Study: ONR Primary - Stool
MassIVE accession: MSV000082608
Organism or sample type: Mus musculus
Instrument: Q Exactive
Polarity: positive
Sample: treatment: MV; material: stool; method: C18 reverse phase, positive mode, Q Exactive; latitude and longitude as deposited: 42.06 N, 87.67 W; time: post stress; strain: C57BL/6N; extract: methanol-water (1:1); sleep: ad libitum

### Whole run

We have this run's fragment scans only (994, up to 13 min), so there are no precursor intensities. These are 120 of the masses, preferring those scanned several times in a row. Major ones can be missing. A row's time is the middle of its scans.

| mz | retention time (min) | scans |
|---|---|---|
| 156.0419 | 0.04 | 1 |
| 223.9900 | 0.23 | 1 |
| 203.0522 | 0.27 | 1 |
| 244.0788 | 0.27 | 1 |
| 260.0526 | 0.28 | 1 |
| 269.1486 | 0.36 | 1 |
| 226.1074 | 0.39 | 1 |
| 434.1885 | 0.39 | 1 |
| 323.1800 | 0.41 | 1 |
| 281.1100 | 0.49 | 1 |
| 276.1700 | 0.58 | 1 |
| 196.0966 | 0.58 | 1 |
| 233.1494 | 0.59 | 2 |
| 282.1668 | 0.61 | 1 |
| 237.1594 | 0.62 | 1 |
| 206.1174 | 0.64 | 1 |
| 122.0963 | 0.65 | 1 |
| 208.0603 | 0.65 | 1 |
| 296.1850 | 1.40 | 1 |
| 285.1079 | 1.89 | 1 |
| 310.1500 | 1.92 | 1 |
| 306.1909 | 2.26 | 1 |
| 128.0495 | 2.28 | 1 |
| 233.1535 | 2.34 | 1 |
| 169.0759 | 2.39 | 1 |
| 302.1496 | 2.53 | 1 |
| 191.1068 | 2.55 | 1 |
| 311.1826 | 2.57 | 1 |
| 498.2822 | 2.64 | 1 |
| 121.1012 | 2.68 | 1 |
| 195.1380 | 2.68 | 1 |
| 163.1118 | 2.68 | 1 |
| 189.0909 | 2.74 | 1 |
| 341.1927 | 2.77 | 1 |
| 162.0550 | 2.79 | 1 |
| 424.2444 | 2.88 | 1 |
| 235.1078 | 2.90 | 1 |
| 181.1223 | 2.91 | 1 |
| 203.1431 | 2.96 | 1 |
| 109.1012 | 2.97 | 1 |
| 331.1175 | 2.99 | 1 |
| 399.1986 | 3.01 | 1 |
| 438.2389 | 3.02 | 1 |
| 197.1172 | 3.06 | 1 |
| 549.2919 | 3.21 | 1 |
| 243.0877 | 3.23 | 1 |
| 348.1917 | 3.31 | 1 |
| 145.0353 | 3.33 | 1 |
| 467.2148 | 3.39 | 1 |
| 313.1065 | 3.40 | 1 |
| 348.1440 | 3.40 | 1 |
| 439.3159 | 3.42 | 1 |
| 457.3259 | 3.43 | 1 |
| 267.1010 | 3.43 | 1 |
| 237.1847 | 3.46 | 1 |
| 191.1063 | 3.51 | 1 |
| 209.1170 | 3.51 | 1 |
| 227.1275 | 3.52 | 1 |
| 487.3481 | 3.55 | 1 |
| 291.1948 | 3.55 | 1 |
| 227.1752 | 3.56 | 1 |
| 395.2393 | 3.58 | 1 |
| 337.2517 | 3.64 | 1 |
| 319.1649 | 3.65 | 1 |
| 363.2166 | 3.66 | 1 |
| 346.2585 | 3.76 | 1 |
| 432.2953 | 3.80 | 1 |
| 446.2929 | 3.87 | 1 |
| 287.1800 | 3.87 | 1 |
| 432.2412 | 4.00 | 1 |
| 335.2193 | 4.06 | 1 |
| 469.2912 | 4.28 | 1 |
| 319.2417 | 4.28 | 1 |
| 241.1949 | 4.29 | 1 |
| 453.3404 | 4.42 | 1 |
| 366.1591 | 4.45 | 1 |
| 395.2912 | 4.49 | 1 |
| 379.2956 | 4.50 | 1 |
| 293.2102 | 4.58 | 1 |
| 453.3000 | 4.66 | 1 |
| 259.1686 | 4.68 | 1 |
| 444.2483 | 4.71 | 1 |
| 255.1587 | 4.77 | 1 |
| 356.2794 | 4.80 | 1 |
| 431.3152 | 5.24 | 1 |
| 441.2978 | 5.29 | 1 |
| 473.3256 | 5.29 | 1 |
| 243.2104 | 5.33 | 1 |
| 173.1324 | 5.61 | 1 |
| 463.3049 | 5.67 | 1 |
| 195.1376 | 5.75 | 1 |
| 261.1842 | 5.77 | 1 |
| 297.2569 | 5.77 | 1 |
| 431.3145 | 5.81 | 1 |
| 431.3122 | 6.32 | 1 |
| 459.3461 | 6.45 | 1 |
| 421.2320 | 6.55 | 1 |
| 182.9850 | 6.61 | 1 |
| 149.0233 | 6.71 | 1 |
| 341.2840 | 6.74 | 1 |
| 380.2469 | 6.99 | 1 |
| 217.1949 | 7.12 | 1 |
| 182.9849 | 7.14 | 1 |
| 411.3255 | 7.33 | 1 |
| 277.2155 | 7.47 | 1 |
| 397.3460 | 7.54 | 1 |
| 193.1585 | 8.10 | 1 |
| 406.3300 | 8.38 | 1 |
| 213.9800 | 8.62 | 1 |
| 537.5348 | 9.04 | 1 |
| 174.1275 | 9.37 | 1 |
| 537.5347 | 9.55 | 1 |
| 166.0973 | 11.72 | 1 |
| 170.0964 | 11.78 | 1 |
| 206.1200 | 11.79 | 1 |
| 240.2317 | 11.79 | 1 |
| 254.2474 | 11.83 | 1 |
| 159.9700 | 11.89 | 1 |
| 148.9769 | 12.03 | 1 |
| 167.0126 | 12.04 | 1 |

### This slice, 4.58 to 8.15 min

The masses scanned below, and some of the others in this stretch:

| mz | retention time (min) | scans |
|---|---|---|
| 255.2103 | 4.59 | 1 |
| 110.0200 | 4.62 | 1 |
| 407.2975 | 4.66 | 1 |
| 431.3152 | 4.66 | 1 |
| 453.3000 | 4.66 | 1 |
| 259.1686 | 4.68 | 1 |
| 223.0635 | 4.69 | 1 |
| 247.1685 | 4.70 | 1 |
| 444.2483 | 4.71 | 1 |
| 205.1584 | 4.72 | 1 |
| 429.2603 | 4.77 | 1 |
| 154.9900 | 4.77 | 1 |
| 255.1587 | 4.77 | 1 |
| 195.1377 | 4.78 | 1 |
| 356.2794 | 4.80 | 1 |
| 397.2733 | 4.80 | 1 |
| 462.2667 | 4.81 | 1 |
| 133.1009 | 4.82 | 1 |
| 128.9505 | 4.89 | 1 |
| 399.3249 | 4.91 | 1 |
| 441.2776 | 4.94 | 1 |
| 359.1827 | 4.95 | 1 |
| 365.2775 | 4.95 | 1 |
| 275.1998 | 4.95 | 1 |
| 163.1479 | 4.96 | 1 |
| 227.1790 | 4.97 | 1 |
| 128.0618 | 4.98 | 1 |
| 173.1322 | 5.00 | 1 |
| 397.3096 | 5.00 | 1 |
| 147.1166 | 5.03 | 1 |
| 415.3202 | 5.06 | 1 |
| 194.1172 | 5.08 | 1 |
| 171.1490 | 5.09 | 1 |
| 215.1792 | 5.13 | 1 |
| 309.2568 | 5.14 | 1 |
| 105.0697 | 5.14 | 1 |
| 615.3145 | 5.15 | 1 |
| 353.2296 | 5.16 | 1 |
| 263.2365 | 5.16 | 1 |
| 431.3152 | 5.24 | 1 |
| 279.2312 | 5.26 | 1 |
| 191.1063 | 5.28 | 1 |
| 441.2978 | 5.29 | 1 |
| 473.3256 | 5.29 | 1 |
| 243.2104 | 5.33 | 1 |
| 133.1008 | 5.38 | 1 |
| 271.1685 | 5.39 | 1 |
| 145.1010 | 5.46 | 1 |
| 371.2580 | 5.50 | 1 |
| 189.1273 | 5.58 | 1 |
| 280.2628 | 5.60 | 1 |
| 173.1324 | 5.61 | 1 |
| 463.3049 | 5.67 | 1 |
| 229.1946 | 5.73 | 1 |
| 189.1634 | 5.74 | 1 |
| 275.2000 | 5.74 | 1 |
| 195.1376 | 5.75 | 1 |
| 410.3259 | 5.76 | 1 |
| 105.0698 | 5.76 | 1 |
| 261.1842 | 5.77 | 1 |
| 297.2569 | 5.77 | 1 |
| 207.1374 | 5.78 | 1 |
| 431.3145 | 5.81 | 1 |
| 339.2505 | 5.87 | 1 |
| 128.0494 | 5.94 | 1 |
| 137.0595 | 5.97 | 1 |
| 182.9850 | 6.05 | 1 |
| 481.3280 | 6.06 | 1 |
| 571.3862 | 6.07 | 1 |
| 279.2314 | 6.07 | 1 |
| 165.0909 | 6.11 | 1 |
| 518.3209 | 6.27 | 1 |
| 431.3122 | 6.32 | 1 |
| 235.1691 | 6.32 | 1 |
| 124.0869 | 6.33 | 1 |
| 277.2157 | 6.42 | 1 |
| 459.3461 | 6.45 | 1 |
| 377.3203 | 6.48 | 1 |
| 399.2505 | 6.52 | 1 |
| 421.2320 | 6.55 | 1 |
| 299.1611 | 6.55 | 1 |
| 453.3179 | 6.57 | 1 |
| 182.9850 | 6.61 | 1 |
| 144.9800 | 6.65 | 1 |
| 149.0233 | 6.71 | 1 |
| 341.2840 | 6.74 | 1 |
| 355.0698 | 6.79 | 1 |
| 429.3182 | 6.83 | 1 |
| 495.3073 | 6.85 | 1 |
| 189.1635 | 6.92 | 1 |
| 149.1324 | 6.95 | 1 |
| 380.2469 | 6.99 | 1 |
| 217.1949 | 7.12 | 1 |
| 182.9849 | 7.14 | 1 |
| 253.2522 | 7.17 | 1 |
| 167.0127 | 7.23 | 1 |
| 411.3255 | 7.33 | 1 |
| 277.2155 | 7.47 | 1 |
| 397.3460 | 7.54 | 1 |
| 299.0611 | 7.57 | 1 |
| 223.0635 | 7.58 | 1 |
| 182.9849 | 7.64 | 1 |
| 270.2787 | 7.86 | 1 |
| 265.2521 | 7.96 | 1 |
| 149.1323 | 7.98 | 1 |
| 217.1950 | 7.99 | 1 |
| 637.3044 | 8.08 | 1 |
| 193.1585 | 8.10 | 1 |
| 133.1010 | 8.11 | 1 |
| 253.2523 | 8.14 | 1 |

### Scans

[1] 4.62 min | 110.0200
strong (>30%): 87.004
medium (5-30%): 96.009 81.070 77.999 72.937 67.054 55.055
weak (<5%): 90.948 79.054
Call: Not annotated.

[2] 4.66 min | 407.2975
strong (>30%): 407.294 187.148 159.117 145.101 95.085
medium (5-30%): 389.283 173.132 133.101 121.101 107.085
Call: Small ions: 173.132 C13H17+, 159.117 C12H15+, 145.101 C11H13+, 133.101 C10H13+, 121.101 C9H13+, 107.085 C8H11+, 95.085 C7H11+.

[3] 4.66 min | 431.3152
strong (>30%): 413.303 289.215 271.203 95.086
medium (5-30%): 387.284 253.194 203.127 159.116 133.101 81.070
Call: C27H43O4+; most likely C27H42O4 as [M+H]+. No structure assigned. (p = 0.77).
Fragment ions:
- 413.303 = C27H41O3+
- 289.215 = C19H29O2+
- 159.116 = C12H15+
- 133.101 = C10H13+
- 95.086 = C7H11+
- 81.070 = C6H9+
Structure candidates for C27H42O4 [M+H]+, most likely first:
- 1beta-Hydroxycrabbogenin, C=C1CCC2(OC1)OC1CC3C4CCC5CC(O)CC(O)C5(C)C4CCC3(C)C1C2C, p=26%
- Schidigeragenin C, C=C1CCC2(OC1)OC1CC3C4CCC5CC(O)C(O)CC5(C)C4CCC3(C)C1C2C, p=4%
- CC1C2C(CC3C4CCC5CC(O)CCC5(C)C4C=CC32C)OC12CCC(C)(O)CO2, p=4%
- none of these, p=66%

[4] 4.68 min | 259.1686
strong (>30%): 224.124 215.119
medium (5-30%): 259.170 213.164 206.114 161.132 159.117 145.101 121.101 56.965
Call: Ion formula probably C17H23O2+. Some main peaks are unassigned, so the spectrum may be mixed.

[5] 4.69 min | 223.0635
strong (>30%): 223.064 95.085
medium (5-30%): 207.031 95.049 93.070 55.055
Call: Likely inorganic or metal-containing ion. A better scan would help confirm this. (p = 0.78)

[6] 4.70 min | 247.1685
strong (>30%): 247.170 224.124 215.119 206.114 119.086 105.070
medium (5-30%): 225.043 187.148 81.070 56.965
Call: The ion is C16H23O2+. Some main peaks are unassigned, so the spectrum may be mixed.

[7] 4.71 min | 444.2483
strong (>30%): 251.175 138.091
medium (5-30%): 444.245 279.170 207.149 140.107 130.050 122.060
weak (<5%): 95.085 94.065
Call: Ranked ion formulas (unconfirmed): C24H34N3O5+ 0.61. Top candidate: [M+H]+ of C24H33N3O5. Assuming C24H34N3O5+: assigned ions: 279.170 C15H23N2O3+, 251.175 C14H23N2O2+, 207.149 C12H19N2O+, 140.107 C8H14NO+, 138.091 C8H12NO+, 130.050 C5H8NO3+, 122.060 C7H8NO+, 94.065 C6H8N+.

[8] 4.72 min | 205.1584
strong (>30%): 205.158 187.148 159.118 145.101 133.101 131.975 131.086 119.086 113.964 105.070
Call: The ion is C14H21O+. (p = 1.00).
Fragment ions:
- 205.158 = C14H21O+ (precursor)
- 187.148 = C14H19+
- 159.118 = C12H15+
- 145.101 = C11H13+
- 133.101 = C10H13+
- 131.086 = C10H11+
- 119.086 = C9H11+
- 105.070 = C8H9+

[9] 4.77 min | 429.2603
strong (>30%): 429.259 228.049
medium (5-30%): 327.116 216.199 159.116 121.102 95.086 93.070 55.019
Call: Ion formula probably C24H38NaO5+. A better scan would help confirm this.

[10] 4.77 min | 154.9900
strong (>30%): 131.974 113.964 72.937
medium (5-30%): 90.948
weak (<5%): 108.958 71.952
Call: Likely inorganic or metal-containing ion. (p = 0.80)

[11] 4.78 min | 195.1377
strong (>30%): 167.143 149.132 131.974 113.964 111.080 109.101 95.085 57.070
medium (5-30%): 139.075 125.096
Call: C12H19O2+; most likely C12H18O2 as [M+H]+. No structure assigned. (p = 0.73).
Fragment ions:
- 167.143 = C11H19O+
- 149.132 = C11H17+
- 139.075 = C8H11O2+
- 125.096 = C8H13O+
- 111.080 = C7H11O+
- 109.101 = C8H13+
- 95.085 = C7H11+
- 57.070 = C4H9+

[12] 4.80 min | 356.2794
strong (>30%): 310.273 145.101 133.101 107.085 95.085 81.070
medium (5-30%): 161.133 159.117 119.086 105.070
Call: C20H38NO4+; most likely C20H37NO4 as [M+H]+. No structure assigned. A better scan would help confirm this. (p = 0.87).
Fragment ions:
- 310.273 = C19H36NO2+
- 161.133 = C12H17+
- 159.117 = C12H15+
- 145.101 = C11H13+
- 133.101 = C10H13+
- 119.086 = C9H11+
- 107.085 = C8H11+
- 105.070 = C8H9+
- 95.085 = C7H11+
- 81.070 = C6H9+
Structure candidates for C20H37NO4 [M+H]+, most likely first:
- 18-(carboxymethylamino)octadec-9-enoic acid, O=C(O)CCCCCCCC=CCCCCCCCCNCC(=O)O, p=6%
- NC(CCCCCCCCC=CCCCCCCCC(=O)O)C(=O)O (in silico), p=5%
- none of these, p=89%

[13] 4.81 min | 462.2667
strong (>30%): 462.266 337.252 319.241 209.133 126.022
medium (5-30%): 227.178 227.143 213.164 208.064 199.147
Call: Ion formula probably C26H40NO4S+. (p = 0.64).
Fragment ions:
- 462.266 = C26H40NO4S+ (precursor)
- 337.252 = C24H33O+
- 319.241 = C24H31+
- 227.178 = C17H23+
- 227.143 = C16H19O+
- 213.164 = C16H21+
- 209.133 = C16H17+
- 208.064 = C7H14NO4S+
- 199.147 = C15H19+
- 126.022 = C2H8NO3S+

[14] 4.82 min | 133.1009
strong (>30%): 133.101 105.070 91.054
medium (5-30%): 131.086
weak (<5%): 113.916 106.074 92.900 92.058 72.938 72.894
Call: The ion is C10H13+. (p = 1.00).
Fragment ions:
- 133.101 = C10H13+ (precursor)
- 105.070 = C8H9+
- 91.054 = C7H7+

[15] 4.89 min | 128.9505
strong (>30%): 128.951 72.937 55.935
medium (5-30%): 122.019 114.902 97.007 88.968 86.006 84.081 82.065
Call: Likely inorganic or metal-containing ion. (p = 0.80)

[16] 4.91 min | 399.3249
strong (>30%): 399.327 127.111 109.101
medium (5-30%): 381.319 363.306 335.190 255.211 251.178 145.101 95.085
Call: The ion is C27H43O2+. A better scan would help confirm this. (p = 0.95).
Fragment ions:
- 399.327 = C27H43O2+ (precursor)
- 363.306 = C27H39+
- 255.211 = C19H27+
- 145.101 = C11H13+
- 127.111 = C8H15O+
- 109.101 = C8H13+
- 95.085 = C7H11+

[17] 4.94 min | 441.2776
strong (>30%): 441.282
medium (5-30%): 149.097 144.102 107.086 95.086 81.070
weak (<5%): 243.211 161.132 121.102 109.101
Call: Ranked ion formulas (unconfirmed): C23H41N2O4S+ 0.43. Small ions: 161.132 C12H17+, 149.097 C10H13O+, 144.102 C7H14NO2+, 121.102 C9H13+, 109.101 C8H13+, 107.086 C8H11+, 95.086 C7H11+, 81.070 C6H9+.

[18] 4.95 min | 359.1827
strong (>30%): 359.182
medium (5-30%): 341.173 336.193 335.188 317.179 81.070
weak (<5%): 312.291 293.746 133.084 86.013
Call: Ion formula probably C19H28NaO5+.

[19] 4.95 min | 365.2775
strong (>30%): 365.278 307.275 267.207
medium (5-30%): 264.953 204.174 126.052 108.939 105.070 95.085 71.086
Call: [M+Na]+ of C19H38N2O3; a weak lead is Lauramidopropyl betaine, CCCCCCCCCCCC(=O)NCCC[N+](C)(C)CC(=O)[O-] or something close to it. (p = 0.64). Likely class: Carboxylic acids and derivatives.
Fragment ions:
- 365.278 = C19H38N2NaO3+ (precursor)
- 307.275 = C19H35N2O+
- 126.052 = C4H9NNaO2+
- 105.070 = C8H9+
- 95.085 = C7H11+
- 71.086 = C5H11+

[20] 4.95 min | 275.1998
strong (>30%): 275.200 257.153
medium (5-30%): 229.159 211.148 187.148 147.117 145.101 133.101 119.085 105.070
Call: The ion is C18H27O2+. (p = 1.00).
Fragment ions:
- 275.200 = C18H27O2+ (precursor)
- 229.159 = C16H21O+
- 211.148 = C16H19+
- 187.148 = C14H19+
- 147.117 = C11H15+
- 145.101 = C11H13+
- 133.101 = C10H13+
- 119.085 = C9H11+
- 105.070 = C8H9+

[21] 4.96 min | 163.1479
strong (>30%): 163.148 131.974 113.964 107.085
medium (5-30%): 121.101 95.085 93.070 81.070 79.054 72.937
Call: The ion is C12H19+. A better scan would help confirm this.

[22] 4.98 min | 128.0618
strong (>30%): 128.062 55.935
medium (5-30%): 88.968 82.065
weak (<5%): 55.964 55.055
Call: Likely inorganic or metal-containing ion. A better scan would help confirm this. (p = 0.78)

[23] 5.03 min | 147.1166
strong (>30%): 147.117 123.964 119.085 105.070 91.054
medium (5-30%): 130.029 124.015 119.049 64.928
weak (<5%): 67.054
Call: Ion formula probably C11H15+. (p = 0.89).
Fragment ions:
- 147.117 = C11H15+ (precursor)
- 119.085 = C9H11+
- 105.070 = C8H9+
- 91.054 = C7H7+
- 67.054 = C5H7+

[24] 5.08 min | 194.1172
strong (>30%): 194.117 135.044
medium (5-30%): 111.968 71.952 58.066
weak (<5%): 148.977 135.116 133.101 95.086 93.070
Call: [M]+ of C11H16NO2; a weak lead is (4-carboxyphenyl)methyl-trimethylazanium, C[N+](C)(C)Cc1ccc(C(=O)O)cc1 or something close to it. (p = 0.52).
Fragment ions:
- 194.117 = C11H16NO2+ (precursor)
- 135.044 = C8H7O2+
- 133.101 = C10H13+
- 95.086 = C7H11+
- 58.066 = C3H8N+
Structure candidates for C11H16NO2 [M]+, most likely first:
- (4-carboxyphenyl)methyl-trimethylazanium, C[N+](C)(C)Cc1ccc(C(=O)O)cc1, p=49%
- (3-carboxyphenyl)methyl-trimethylazanium, C[N+](C)(C)Cc1cccc(C(=O)O)c1, p=6%
- none of these, p=45%

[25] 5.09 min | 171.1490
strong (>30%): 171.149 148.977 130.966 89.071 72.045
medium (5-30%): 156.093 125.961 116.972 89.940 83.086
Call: [M+H]+ of C9H18N2O; best candidate, uncertain: 3-Cyclohexyl-1,1-dimethylurea, CN(C)C(=O)NC1CCCCC1.

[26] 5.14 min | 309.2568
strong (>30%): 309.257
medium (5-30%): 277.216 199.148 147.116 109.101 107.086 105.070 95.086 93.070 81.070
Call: Ion formula probably C23H33+. A better scan would help confirm this. (p = 0.70).
Fragment ions:
- 309.257 = C23H33+ (precursor)
- 199.148 = C15H19+
- 147.116 = C11H15+
- 109.101 = C8H13+
- 107.086 = C8H11+
- 105.070 = C8H9+
- 95.086 = C7H11+
- 93.070 = C7H9+
- 81.070 = C6H9+

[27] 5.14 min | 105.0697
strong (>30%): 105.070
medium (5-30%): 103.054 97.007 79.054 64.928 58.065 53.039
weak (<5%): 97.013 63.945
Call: The ion is C8H9+.

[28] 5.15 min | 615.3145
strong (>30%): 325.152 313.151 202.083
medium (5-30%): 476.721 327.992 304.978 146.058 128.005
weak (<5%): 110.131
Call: Likely Urobilinogen, CCC1=C(C)C(Cc2[nH]c(Cc3[nH]c(CC4NC(=O)C(C)=C4CC)c(C)c3CCC(=O)O)c(CCC(=O)O)c2C)NC1=O (C33H44N4O6, [M+Na]+). (p = 0.73).
Fragment ions:
- 325.152 = C17H22N2NaO3+
- 202.083 = C10H13NNaO2+
- 146.058 = C7H9NNaO+
Structure candidates for C33H44N4O6 [M+Na]+, most likely first:
- Urobilinogen, CCC1=C(C)C(Cc2[nH]c(Cc3[nH]c(CC4NC(=O)C(C)=C4CC)c(C)c3CCC(=O)O)c(CCC(=O)O)c2C)NC1=O, p=73%
- CCC1=C(C)C(Cc2[nH]c(Cc3[nH]c(CC4NC(=O)C(CC)=C4C)c(C)c3CCC(=O)O)c(CCC(=O)O)c2C)NC1=O, p=8%
- none of these, p=19%

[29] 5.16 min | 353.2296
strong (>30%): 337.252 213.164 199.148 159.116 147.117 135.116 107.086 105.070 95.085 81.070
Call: Ion formula probably C18H34NaO5+. A better scan would help confirm this. (p = 0.71).
Fragment ions:
- 213.164 = C16H21+
- 199.148 = C15H19+
- 159.116 = C12H15+
- 147.117 = C11H15+
- 135.116 = C10H15+
- 107.086 = C8H11+
- 105.070 = C8H9+
- 95.085 = C7H11+
- 81.070 = C6H9+

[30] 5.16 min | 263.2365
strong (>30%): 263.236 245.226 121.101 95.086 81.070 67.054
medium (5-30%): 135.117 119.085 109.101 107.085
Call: The ion is C18H31O+. (p = 1.00).
Fragment ions:
- 263.236 = C18H31O+ (precursor)
- 245.226 = C18H29+
- 135.117 = C10H15+
- 121.101 = C9H13+
- 119.085 = C9H11+
- 109.101 = C8H13+
- 107.085 = C8H11+
- 95.086 = C7H11+
- 81.070 = C6H9+
- 67.054 = C5H7+

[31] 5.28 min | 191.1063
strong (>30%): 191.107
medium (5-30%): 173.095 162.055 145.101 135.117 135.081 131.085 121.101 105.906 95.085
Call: The ion is C12H15O2+. (p = 0.98).
Fragment ions:
- 191.107 = C12H15O2+ (precursor)
- 173.095 = C12H13O+
- 145.101 = C11H13+
- 135.117 = C10H15+
- 135.081 = C9H11O+
- 131.085 = C10H11+
- 121.101 = C9H13+
- 95.085 = C7H11+
Structure candidates for C12H14O2 [M+H]+, most likely first:
- 5-oxahexacyclo[5.5.1.02,6.03,10.04,8.09,13]tridecan-4-ol, OC12OC3C4C5CCC(C6C5C3C61)C42, p=12%
- 2,8a-dimethyl-5,8-dihydro-4aH-naphthalene-1,4-dione, CC1=CC(=O)C2CC=CCC2(C)C1=O, p=11%
- 9-methylidenetricyclo[3.3.3.01,5]undecane-2,8-dione, C=C1CCC23CCC(=O)C12C(=O)CC3, p=6%
- none of these, p=71%

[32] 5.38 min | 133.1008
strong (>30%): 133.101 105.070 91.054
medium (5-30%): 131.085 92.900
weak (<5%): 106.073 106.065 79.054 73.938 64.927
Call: The ion is C10H13+. (p = 1.00).
Fragment ions:
- 133.101 = C10H13+ (precursor)
- 105.070 = C8H9+
- 91.054 = C7H7+

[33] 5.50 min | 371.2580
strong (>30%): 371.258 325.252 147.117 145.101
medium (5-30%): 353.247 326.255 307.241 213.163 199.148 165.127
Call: The ion is C24H35O3+. (p = 1.00).
Fragment ions:
- 371.258 = C24H35O3+ (precursor)
- 353.247 = C24H33O2+
- 325.252 = C23H33O+
- 307.241 = C23H31+
- 213.163 = C16H21+
- 199.148 = C15H19+
- 165.127 = C11H17O+
- 147.117 = C11H15+
- 145.101 = C11H13+

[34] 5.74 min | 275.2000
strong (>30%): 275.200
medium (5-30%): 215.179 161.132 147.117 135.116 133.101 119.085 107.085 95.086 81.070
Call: The ion is C18H27O2+. (p = 1.00).
Fragment ions:
- 275.200 = C18H27O2+ (precursor)
- 215.179 = C16H23+
- 161.132 = C12H17+
- 147.117 = C11H15+
- 135.116 = C10H15+
- 133.101 = C10H13+
- 119.085 = C9H11+
- 107.085 = C8H11+
- 95.086 = C7H11+
- 81.070 = C6H9+

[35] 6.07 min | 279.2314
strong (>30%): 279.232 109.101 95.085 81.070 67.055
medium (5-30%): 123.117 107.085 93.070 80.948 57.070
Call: The ion is C18H31O2+. (p = 1.00). Likely class: Fatty Acyls.
Fragment ions:
- 279.232 = C18H31O2+ (precursor)
- 123.117 = C9H15+
- 109.101 = C8H13+
- 107.085 = C8H11+
- 95.085 = C7H11+
- 93.070 = C7H9+
- 81.070 = C6H9+
- 67.055 = C5H7+
- 57.070 = C4H9+

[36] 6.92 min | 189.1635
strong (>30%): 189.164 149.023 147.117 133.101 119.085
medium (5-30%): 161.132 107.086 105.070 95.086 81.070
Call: The ion is C14H21+. (p = 1.00).
Fragment ions:
- 189.164 = C14H21+ (precursor)
- 161.132 = C12H17+
- 147.117 = C11H15+
- 133.101 = C10H13+
- 119.085 = C9H11+
- 107.086 = C8H11+
- 105.070 = C8H9+
- 95.086 = C7H11+
- 81.070 = C6H9+
Structure candidates for C14H22O [M+H-H2O]+, most likely first:
- C=C(C)C1CCC2(C)CCC(O)C=C2C1, p=9%
- CC1(O)CCC2C=CCC3C(C21)C3(C)C (in silico), p=3%
- CC1=CC2(C=CC(C)O2)C(C(C)C)CC1, p=3%
- none of these, p=85%

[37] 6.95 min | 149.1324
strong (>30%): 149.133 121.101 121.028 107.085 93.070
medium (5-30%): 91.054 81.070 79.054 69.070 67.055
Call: The ion is C11H17+. (p = 1.00).
Fragment ions:
- 149.133 = C11H17+ (precursor)
- 121.101 = C9H13+
- 107.085 = C8H11+
- 93.070 = C7H9+
- 91.054 = C7H7+
- 81.070 = C6H9+
- 79.054 = C6H7+
- 69.070 = C5H9+
- 67.055 = C5H7+

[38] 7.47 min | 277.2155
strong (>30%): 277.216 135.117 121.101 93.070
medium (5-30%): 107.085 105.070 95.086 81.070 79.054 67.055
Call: The ion is C18H29O2+. (p = 1.00). Likely class: Fatty Acyls.
Fragment ions:
- 277.216 = C18H29O2+ (precursor)
- 135.117 = C10H15+
- 121.101 = C9H13+
- 107.085 = C8H11+
- 105.070 = C8H9+
- 95.086 = C7H11+
- 93.070 = C7H9+
- 81.070 = C6H9+
- 79.054 = C6H7+
- 67.055 = C5H7+

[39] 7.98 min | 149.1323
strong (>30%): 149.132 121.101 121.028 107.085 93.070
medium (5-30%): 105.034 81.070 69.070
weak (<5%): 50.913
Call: The ion is C11H17+. (p = 1.00).
Fragment ions:
- 149.132 = C11H17+ (precursor)
- 121.101 = C9H13+
- 107.085 = C8H11+
- 93.070 = C7H9+
- 81.070 = C6H9+
- 69.070 = C5H9+

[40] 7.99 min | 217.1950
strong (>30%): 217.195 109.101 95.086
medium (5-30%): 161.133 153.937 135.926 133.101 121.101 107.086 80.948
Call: The ion is C16H25+. (p = 1.00).
Fragment ions:
- 217.195 = C16H25+ (precursor)
- 161.133 = C12H17+
- 133.101 = C10H13+
- 121.101 = C9H13+
- 109.101 = C8H13+
- 107.086 = C8H11+
- 95.086 = C7H11+

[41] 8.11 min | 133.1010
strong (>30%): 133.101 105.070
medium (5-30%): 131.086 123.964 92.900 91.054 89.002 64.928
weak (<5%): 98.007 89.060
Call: The ion is C10H13+. (p = 1.00).
Fragment ions:
- 133.101 = C10H13+ (precursor)
- 105.070 = C8H9+
- 91.054 = C7H7+

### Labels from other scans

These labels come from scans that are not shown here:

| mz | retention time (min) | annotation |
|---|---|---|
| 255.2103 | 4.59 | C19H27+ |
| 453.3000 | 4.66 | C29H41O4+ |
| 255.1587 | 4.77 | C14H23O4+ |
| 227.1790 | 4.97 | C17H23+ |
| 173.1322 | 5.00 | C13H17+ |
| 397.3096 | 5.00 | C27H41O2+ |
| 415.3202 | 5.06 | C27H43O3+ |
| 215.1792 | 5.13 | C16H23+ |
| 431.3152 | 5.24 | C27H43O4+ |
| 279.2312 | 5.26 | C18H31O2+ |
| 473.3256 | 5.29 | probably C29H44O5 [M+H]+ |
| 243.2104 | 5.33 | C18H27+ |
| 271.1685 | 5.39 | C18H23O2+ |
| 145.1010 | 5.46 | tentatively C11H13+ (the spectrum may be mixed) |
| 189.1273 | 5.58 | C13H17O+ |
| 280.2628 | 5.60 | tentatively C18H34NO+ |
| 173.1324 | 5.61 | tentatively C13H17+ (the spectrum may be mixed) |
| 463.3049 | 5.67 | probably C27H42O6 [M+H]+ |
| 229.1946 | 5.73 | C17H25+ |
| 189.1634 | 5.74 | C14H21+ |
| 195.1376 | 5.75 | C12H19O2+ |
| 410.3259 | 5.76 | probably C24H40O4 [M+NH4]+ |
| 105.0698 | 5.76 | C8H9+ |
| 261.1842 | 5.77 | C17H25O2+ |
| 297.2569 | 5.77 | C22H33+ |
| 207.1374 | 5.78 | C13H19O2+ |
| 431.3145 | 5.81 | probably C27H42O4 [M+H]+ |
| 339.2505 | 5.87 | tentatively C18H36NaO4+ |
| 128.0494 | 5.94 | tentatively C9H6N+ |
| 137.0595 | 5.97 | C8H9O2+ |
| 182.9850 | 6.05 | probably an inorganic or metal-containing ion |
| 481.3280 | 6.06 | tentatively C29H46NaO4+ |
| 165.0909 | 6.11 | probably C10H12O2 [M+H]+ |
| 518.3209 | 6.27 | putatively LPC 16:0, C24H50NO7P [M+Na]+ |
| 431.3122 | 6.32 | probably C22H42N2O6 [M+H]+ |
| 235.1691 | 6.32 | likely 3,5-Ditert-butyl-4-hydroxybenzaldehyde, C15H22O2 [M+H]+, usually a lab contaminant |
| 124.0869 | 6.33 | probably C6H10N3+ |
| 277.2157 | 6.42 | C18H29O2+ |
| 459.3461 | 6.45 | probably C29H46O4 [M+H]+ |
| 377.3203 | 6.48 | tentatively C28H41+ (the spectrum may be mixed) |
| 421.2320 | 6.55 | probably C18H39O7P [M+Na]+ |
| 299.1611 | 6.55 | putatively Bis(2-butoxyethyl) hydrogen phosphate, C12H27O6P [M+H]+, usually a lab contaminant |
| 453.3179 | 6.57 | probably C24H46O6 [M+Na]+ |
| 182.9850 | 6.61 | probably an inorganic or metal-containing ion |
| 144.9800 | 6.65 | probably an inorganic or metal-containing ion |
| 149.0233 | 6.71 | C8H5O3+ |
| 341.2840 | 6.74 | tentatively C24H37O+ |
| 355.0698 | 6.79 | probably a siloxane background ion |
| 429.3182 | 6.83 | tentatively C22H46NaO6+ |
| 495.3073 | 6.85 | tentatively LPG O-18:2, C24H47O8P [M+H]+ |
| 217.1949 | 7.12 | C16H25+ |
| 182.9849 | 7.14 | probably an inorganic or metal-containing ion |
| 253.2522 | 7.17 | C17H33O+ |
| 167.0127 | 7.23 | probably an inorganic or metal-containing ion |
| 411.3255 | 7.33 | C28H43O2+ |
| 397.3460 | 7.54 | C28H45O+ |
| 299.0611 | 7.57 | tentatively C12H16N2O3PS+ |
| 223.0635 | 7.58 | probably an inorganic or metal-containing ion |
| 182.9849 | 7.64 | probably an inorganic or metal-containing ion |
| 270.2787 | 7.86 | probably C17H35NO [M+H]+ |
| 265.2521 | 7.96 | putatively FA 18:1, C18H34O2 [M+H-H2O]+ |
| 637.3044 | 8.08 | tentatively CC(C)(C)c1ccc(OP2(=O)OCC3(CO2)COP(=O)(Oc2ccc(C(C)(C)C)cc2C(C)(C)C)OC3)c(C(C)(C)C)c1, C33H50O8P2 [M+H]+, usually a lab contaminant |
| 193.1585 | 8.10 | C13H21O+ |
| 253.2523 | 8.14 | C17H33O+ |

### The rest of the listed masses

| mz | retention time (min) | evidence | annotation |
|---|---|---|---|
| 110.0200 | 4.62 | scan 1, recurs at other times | no label (perhaps background, or a peak's tail) |
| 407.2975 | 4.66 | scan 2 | no label |
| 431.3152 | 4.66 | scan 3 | probably C27H42O4 [M+H]+ |
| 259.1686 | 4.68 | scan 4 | tentatively C17H23O2+ (the spectrum may be mixed) |
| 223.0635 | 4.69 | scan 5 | probably an inorganic or metal-containing ion |
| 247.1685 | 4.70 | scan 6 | probably C16H23O2+ (the spectrum may be mixed) |
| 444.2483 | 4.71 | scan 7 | no label |
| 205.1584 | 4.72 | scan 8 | C14H21O+ |
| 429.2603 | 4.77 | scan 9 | tentatively C24H38NaO5+ |
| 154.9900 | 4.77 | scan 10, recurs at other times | probably an inorganic or metal-containing ion (perhaps background, or a peak's tail) |
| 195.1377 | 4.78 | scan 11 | probably C12H18O2 [M+H]+ |
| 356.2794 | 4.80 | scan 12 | probably C20H37NO4 [M+H]+ |
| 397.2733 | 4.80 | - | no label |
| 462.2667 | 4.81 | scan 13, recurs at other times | tentatively C26H40NO4S+ (perhaps background, or a peak's tail) |
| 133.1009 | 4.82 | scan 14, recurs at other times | C10H13+ (perhaps background, or a peak's tail) |
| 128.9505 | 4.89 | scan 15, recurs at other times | probably an inorganic or metal-containing ion (perhaps background, or a peak's tail) |
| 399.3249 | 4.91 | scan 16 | probably C27H43O2+ |
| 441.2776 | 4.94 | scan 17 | no label |
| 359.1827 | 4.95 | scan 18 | tentatively C19H28NaO5+ |
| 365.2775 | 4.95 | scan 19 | tentatively Lauramidopropyl betaine or an isomer, C19H38N2O3 [M+Na]+, usually a lab contaminant |
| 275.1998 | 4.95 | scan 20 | C18H27O2+ |
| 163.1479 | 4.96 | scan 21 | probably C12H19+ |
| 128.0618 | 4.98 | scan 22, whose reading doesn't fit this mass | no label |
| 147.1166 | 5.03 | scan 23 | tentatively C11H15+ |
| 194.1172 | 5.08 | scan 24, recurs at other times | tentatively (4-carboxyphenyl)methyl-trimethylazanium or an isomer, C11H16NO2 [M]+, usually a lab contaminant (perhaps background, or a peak's tail) |
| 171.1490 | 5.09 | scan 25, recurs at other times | tentatively 3-Cyclohexyl-1,1-dimethylurea, C9H18N2O [M+H]+ (perhaps background, or a peak's tail) |
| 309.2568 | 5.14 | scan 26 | tentatively C23H33+ |
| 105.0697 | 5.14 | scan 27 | probably C8H9+ |
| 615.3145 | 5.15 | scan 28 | likely Urobilinogen, C33H44N4O6 [M+Na]+ |
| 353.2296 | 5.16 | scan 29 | tentatively C18H34NaO5+ |
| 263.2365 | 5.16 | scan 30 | C18H31O+ |
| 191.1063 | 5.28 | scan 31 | C12H15O2+ |
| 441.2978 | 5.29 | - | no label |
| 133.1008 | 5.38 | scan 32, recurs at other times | C10H13+ (perhaps background, or a peak's tail) |
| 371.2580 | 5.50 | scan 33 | C24H35O3+ |
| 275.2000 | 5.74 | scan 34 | C18H27O2+ |
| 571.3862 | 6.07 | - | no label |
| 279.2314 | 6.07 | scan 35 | C18H31O2+ |
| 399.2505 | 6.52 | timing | probably [M+H]+ of the molecule that gives 421.2320 (C18H39O7P) |
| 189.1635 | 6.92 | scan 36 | C14H21+ |
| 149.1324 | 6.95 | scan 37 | C11H17+ |
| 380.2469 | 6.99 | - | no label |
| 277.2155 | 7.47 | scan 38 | C18H29O2+ |
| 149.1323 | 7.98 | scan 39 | C11H17+ |
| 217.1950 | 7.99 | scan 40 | C16H25+ |
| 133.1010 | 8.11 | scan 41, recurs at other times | C10H13+ (perhaps background, or a peak's tail) |

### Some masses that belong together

- At 6.55 min, 2 masses probably come from one molecule, C18H39O7P: 421.2320 [M+Na]+ and 399.2505 [M+H]+.